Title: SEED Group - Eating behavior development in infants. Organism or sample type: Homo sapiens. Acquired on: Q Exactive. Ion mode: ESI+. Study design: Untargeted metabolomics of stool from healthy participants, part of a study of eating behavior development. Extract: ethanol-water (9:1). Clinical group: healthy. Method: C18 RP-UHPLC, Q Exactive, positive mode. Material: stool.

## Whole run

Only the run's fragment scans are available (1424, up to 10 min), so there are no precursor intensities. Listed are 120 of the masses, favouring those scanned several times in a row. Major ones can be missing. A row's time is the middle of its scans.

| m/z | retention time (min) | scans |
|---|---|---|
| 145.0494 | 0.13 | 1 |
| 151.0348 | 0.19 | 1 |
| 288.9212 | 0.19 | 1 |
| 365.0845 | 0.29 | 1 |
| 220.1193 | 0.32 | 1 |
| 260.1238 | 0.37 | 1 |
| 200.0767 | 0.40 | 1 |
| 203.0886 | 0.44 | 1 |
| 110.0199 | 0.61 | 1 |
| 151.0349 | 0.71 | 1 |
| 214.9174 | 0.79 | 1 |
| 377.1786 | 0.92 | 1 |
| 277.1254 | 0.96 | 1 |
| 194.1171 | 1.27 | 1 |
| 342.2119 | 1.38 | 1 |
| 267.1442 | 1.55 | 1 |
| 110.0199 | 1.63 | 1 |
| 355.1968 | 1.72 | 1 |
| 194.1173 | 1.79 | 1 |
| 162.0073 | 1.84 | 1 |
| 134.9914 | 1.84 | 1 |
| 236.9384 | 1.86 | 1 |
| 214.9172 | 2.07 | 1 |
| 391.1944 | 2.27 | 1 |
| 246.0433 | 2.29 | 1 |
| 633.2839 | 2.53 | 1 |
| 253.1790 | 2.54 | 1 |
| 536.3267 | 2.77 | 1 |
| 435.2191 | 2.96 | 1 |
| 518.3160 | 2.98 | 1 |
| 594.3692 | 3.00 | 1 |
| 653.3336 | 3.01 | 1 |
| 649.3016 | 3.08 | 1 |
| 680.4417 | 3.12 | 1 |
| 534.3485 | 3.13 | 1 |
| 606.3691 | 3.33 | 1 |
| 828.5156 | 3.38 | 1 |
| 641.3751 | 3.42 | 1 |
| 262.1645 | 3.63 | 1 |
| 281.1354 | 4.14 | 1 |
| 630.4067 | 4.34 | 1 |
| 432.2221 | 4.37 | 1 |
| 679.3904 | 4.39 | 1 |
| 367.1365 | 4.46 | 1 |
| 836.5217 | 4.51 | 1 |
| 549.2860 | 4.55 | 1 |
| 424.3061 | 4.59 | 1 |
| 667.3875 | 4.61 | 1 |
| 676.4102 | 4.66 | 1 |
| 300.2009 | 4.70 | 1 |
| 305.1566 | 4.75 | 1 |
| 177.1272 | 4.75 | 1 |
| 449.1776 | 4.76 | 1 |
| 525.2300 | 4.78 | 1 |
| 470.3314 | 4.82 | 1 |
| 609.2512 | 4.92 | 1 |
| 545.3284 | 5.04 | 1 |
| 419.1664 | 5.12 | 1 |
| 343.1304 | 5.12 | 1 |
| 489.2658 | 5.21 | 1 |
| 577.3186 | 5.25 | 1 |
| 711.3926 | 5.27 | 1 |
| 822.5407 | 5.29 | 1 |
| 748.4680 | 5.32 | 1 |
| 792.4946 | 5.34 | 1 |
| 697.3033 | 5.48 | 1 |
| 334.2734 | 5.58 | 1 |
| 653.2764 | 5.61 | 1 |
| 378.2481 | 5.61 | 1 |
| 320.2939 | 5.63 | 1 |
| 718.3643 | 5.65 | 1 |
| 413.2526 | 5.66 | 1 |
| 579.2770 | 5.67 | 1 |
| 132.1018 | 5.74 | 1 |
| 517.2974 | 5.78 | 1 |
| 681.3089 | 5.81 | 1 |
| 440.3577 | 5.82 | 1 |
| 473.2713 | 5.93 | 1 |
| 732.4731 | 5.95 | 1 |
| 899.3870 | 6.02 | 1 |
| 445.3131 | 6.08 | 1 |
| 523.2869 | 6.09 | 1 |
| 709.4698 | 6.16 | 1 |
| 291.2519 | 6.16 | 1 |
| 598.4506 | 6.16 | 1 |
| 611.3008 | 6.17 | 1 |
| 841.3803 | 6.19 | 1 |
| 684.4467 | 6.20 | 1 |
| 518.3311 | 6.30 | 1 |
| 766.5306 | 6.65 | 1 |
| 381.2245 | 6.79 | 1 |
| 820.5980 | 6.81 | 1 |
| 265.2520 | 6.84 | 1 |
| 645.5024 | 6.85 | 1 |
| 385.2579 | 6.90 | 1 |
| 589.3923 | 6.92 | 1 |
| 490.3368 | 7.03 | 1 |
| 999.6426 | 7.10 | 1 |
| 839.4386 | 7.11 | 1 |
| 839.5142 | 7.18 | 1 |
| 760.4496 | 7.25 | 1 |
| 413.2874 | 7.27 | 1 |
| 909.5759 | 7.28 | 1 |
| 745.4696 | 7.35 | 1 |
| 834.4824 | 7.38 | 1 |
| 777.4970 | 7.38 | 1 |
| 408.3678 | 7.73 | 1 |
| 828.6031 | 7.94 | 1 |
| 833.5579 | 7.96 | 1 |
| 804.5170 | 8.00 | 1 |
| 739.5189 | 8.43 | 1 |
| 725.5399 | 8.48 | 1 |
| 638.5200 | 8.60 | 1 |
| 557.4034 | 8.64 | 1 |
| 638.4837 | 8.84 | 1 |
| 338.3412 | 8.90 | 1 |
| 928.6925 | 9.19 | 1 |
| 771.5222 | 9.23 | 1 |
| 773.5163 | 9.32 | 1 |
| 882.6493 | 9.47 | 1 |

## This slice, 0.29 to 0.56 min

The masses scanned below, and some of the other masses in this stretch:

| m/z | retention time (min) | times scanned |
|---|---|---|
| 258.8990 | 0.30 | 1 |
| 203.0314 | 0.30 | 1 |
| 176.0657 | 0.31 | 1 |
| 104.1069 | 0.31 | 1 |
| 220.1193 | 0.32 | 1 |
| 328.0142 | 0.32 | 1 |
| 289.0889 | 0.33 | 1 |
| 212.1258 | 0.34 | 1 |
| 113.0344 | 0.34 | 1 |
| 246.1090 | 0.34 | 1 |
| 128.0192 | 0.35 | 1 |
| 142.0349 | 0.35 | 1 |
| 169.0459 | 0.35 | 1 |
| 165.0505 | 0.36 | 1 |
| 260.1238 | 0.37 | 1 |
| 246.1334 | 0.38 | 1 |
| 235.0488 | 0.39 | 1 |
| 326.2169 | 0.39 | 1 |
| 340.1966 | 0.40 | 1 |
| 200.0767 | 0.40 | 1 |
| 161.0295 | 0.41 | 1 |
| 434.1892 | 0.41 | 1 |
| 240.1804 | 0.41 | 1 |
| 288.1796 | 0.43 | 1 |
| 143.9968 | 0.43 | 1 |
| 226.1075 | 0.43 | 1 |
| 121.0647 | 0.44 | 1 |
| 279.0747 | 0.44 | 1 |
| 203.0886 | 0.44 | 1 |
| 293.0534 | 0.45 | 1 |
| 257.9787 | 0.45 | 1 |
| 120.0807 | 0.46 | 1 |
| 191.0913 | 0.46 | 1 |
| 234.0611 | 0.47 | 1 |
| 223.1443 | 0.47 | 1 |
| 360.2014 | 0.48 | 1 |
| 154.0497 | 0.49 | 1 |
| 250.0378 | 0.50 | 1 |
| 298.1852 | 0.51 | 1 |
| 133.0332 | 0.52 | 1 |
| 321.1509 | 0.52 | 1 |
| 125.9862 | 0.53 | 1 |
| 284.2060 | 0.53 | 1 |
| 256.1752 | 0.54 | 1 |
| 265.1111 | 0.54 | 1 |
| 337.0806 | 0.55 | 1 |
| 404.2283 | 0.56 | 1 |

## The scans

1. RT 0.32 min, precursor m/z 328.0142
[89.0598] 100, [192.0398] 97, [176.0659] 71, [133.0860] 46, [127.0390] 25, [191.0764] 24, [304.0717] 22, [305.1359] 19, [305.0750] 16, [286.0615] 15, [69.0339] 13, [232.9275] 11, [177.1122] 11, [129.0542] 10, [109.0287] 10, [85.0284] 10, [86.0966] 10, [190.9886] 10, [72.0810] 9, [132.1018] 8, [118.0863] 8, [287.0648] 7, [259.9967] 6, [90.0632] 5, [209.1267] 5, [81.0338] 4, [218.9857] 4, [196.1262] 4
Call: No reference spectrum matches. No formula scored well. Low-mass fragments fit 127.0390 C6H7O3+, 118.0863 C5H12NO2+, 109.0287 C6H5O2+, 89.0598 C4H9O2+, 86.0966 C5H12N+, 85.0284 C4H5O2+, 72.0810 C4H10N+, 69.0339 C4H5O+. Commonly read as 89.0598 (polyethylene glycol unit), though other structures fit.

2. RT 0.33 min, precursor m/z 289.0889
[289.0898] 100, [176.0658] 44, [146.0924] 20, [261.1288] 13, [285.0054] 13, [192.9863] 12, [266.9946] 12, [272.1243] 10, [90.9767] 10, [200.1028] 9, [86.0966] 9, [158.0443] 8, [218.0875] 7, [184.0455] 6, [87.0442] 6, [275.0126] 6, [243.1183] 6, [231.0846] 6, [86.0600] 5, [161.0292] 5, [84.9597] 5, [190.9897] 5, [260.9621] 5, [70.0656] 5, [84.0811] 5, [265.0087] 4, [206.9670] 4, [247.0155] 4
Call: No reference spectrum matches. No formula scored well. Low-mass fragments fit 87.0442 C4H7O2+, 86.0966 C5H12N+, 86.0600 C4H8NO+, 84.0811 C5H10N+, 70.0656 C4H8N+. Commonly read as 86.0966 (leucine or isoleucine immonium), though other structures fit.

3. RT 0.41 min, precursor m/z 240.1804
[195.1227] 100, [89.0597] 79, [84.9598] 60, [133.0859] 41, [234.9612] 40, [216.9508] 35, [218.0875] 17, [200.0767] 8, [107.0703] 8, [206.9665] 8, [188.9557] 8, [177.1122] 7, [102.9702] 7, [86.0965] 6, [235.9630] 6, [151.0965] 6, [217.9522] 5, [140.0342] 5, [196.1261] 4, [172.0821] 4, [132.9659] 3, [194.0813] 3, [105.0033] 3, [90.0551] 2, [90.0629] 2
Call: [M+NH4]+ of C10H22O5; best candidate, uncertain: 3,6,9,12-Tetraoxatetradecan-1-ol, CCOCCOCCOCCOCCO. Much of the strong signal is not assigned to this ion.

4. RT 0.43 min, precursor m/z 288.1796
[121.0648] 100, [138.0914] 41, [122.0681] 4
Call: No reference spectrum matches. Tentative formulas, best first: C14H26NO5+, score 0.29. Low-mass fragments fit 138.0914 C8H12NO+.

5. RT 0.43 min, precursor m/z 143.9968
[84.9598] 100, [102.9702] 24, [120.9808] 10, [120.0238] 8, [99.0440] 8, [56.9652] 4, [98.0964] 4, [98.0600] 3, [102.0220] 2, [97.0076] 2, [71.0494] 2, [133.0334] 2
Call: Reads as inorganic or metal-containing ion.

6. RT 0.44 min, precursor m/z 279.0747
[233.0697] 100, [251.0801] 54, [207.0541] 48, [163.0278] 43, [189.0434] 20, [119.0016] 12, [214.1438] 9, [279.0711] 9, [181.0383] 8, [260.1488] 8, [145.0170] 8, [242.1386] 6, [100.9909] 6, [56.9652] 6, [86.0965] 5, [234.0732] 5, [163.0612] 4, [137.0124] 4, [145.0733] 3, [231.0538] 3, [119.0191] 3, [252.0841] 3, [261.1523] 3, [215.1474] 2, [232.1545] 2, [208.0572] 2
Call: Reads as metal adduct ion.

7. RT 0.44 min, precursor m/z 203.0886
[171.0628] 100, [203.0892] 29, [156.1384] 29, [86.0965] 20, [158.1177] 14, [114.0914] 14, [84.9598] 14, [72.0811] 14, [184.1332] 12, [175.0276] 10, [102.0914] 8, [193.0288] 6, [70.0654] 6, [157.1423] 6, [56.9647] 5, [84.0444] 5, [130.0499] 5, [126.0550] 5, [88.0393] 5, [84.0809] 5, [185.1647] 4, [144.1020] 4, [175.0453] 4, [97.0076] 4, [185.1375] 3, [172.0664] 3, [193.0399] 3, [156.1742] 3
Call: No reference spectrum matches. No formula scored well. Mass differences fit CH4O to 171.0628. Low-mass fragments fit 70.0654 C4H8N+.

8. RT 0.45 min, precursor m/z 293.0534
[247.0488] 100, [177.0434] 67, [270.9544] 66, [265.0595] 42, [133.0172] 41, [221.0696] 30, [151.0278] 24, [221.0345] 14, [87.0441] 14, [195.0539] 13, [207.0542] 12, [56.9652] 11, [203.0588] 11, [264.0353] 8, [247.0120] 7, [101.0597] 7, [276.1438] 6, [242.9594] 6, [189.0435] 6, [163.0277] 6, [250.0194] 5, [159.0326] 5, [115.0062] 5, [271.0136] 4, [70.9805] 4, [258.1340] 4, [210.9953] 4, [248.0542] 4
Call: Probably not a sample metabolite as such: calcium adduct ion, CaC9H17O8+.

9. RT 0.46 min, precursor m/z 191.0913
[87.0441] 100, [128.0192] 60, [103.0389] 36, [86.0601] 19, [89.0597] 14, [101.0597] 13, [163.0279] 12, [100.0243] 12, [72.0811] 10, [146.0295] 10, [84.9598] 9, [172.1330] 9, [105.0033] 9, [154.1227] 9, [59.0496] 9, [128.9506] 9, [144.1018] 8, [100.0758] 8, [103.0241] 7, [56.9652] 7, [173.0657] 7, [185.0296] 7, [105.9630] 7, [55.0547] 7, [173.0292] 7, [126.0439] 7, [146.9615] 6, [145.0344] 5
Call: Best ion formula, uncertain: C8H15O5+.
Assigned peaks:
- 55.0547 = C4H7+
- 59.0496 = C3H7O+
- 87.0441 = C4H7O2+
- 89.0597 = C4H9O2+
- 101.0597 = C5H9O2+ loss of C3H6O3
- 103.0389 = C4H7O3+ loss of C4H8O2

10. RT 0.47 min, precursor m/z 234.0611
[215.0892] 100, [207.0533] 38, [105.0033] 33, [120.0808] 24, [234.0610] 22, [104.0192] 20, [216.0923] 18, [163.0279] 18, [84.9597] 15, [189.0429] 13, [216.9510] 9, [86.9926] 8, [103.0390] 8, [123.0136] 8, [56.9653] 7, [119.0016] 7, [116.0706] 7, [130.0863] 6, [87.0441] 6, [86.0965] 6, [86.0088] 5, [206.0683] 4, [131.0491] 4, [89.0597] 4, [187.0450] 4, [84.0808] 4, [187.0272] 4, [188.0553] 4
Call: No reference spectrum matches. No formula scored well. Low-mass fragments fit 130.0863 C6H12NO2+, 116.0706 C5H10NO2+, 103.0390 C4H7O3+, 87.0441 C4H7O2+.

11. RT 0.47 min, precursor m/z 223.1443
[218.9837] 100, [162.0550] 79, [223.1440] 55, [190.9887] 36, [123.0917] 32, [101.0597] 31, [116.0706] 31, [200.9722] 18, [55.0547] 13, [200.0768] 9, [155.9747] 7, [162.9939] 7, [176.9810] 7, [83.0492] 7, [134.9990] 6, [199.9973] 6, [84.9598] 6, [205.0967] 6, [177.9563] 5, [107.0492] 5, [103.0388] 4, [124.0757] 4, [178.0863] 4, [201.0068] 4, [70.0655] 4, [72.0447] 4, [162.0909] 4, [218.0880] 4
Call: Ion formula C12H19N2O2+; adduct and structure open. This scan alone may not settle the call. Much of the strong signal is not assigned to this ion.

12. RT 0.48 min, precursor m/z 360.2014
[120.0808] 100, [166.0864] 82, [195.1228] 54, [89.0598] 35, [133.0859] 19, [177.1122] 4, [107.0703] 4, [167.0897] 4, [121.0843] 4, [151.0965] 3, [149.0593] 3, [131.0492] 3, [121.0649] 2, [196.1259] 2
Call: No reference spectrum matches. Tentative formulas, best first: C17H30NO7+, score 0.89. Assuming C17H30NO7+: fragment formulas: 195.1228 C8H19O5+, 177.1122 C8H17O4+, 166.0864 C9H12NO2+, 107.0703 C4H11O3+, 89.0598 C4H9O2+.

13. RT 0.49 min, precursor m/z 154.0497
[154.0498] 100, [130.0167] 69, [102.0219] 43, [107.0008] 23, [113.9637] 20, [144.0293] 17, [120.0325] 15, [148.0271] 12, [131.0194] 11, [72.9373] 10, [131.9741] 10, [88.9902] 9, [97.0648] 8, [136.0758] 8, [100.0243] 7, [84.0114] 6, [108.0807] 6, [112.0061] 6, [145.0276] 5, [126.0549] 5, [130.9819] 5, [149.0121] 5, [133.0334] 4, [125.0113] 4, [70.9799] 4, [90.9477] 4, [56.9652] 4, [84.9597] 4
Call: Best ion formula, uncertain: C7H8NO3+. Much of the strong signal is not assigned to this ion.

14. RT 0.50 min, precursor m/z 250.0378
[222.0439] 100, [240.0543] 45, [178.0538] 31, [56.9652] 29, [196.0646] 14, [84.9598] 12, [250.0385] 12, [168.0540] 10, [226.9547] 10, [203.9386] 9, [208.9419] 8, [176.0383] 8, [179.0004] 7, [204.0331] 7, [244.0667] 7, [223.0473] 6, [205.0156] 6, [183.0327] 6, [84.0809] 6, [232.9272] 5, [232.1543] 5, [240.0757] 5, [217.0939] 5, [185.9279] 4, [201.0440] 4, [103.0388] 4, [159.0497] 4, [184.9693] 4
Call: Probably not a sample metabolite as such: calcium adduct ion, CaC10H12NO4+.

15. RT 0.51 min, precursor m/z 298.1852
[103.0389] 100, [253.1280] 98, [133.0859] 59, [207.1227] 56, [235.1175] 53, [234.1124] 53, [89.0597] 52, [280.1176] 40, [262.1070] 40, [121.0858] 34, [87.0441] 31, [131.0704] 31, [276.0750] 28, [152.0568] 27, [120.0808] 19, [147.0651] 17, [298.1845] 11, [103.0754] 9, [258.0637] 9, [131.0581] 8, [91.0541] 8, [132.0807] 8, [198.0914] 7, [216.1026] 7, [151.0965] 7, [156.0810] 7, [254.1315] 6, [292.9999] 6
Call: Ion C12H28NO7+, likely [M+NH4]+ of C12H24O7; structure open. This scan alone may not settle the call.
Assigned peaks:
- 87.0441 = C4H7O2+
- 89.0597 = C4H9O2+
- 91.0541 = C7H7+
- 103.0389 = C4H7O3+
- 103.0754 = C5H11O2+
- 121.0858 = C5H13O3+
- 131.0704 = C6H11O3+
- 147.0651 = C6H11O4+
- 151.0965 = C6H15O4+
- 156.0810 = C11H10N+
- 207.1227 = C9H19O5+ loss of C3H9NO2
- 235.1175 = C10H19O6+
- 253.1280 = C10H21O7+ loss of C2H7N
- 298.1845 = C12H28NO7+ precursor
Chance of each structure for C12H24O7 [M+NH4]+:
- CCOC(=O)COCCOCCOCCOCCO (21%)
- not listed (79%)

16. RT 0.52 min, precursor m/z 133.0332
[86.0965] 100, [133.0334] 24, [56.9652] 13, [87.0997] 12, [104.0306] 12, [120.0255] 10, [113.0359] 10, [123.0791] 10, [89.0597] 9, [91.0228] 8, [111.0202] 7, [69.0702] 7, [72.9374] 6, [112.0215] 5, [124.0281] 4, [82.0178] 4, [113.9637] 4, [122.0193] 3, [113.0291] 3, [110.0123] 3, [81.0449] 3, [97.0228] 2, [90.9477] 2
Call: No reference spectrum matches. No formula scored well. Low-mass fragments fit 69.0702 C5H9+.

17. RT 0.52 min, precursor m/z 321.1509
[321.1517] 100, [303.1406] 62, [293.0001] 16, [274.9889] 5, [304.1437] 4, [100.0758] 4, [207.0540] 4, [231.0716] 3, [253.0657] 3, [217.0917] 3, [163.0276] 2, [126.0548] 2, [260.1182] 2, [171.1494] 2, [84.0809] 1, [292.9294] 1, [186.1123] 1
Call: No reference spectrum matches. No formula scored well. Mass differences fit H2O to 303.1406. Low-mass fragments fit 100.0758 C5H10NO+.

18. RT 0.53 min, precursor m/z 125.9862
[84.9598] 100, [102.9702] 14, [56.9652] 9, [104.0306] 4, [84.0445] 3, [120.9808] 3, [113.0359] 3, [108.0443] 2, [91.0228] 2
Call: Probably not a sample metabolite as such: calcium adduct ion, CaC3H4NO2+.

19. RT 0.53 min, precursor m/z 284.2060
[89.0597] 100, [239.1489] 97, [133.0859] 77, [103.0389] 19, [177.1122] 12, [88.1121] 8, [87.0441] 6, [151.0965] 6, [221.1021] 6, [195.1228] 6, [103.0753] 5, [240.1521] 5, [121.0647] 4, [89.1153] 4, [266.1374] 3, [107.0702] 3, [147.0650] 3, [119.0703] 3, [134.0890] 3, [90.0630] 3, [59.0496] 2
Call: [M+NH4]+ of C12H26O6; best candidate, uncertain: 3,6,9,12,15-Pentaoxaheptadecan-1-ol, CCOCCOCCOCCOCCOCCO.
Assigned peaks:
- 87.0441 = C4H7O2+
- 89.0597 = C4H9O2+
- 103.0389 = C4H7O3+
- 103.0753 = C5H11O2+
- 121.0647 = C8H9O+
- 151.0965 = C6H15O4+
- 195.1228 = C8H19O5+ loss of C4H11NO
- 239.1489 = C10H23O6+ loss of C2H7N
Chance of each structure for C12H26O6 [M+NH4]+:
- 3,6,9,12,15-Pentaoxaheptadecan-1-ol, CCOCCOCCOCCOCCOCCO (53%)
- not listed (47%)

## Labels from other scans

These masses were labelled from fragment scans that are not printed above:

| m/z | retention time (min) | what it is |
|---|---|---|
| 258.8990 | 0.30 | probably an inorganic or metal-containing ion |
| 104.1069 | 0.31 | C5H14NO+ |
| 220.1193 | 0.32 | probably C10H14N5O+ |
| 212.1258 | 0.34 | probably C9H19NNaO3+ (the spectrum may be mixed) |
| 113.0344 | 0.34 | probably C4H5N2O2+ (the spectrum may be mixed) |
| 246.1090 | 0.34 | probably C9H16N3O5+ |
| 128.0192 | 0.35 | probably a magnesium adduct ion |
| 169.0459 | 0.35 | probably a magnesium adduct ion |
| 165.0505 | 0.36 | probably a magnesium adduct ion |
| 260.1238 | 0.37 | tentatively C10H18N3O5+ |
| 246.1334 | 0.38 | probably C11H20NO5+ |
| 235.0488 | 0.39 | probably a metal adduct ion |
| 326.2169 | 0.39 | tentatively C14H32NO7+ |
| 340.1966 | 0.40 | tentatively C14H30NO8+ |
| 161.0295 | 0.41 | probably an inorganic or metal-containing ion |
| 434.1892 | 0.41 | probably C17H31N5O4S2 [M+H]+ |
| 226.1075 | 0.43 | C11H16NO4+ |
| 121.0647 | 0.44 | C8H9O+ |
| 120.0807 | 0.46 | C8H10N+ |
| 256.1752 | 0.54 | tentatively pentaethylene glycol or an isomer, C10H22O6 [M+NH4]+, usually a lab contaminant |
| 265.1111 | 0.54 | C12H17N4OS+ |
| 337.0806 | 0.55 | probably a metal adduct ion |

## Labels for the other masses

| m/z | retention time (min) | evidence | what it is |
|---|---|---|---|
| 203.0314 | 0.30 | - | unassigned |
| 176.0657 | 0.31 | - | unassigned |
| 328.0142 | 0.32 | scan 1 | unassigned |
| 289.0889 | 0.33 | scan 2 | unassigned |
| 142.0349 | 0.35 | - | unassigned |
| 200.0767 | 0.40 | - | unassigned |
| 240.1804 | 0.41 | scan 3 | tentatively 3,6,9,12-Tetraoxatetradecan-1-ol, C10H22O5 [M+NH4]+ (the spectrum may be mixed), usually a lab contaminant |
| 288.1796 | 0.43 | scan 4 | unassigned |
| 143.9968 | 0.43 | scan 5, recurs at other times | probably an inorganic or metal-containing ion (perhaps background, or a peak's tail) |
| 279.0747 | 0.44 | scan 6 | probably a metal adduct ion |
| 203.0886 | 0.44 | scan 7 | unassigned |
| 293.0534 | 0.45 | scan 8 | probably a calcium adduct ion |
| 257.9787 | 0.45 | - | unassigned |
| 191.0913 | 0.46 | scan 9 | tentatively C8H15O5+ |
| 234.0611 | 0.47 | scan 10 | unassigned |
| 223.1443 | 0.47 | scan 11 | probably C12H19N2O2+ (the spectrum may be mixed) |
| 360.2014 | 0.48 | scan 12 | unassigned |
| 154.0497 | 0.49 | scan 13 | tentatively C7H8NO3+ (the spectrum may be mixed) |
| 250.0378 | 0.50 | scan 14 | probably a calcium adduct ion |
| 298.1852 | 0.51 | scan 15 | probably C12H24O7 [M+NH4]+ |
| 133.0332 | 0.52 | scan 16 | unassigned |
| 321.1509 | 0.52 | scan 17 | unassigned |
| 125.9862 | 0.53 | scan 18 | probably a calcium adduct ion |
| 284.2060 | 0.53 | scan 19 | tentatively 3,6,9,12,15-Pentaoxaheptadecan-1-ol, C12H26O6 [M+NH4]+, usually a lab contaminant |
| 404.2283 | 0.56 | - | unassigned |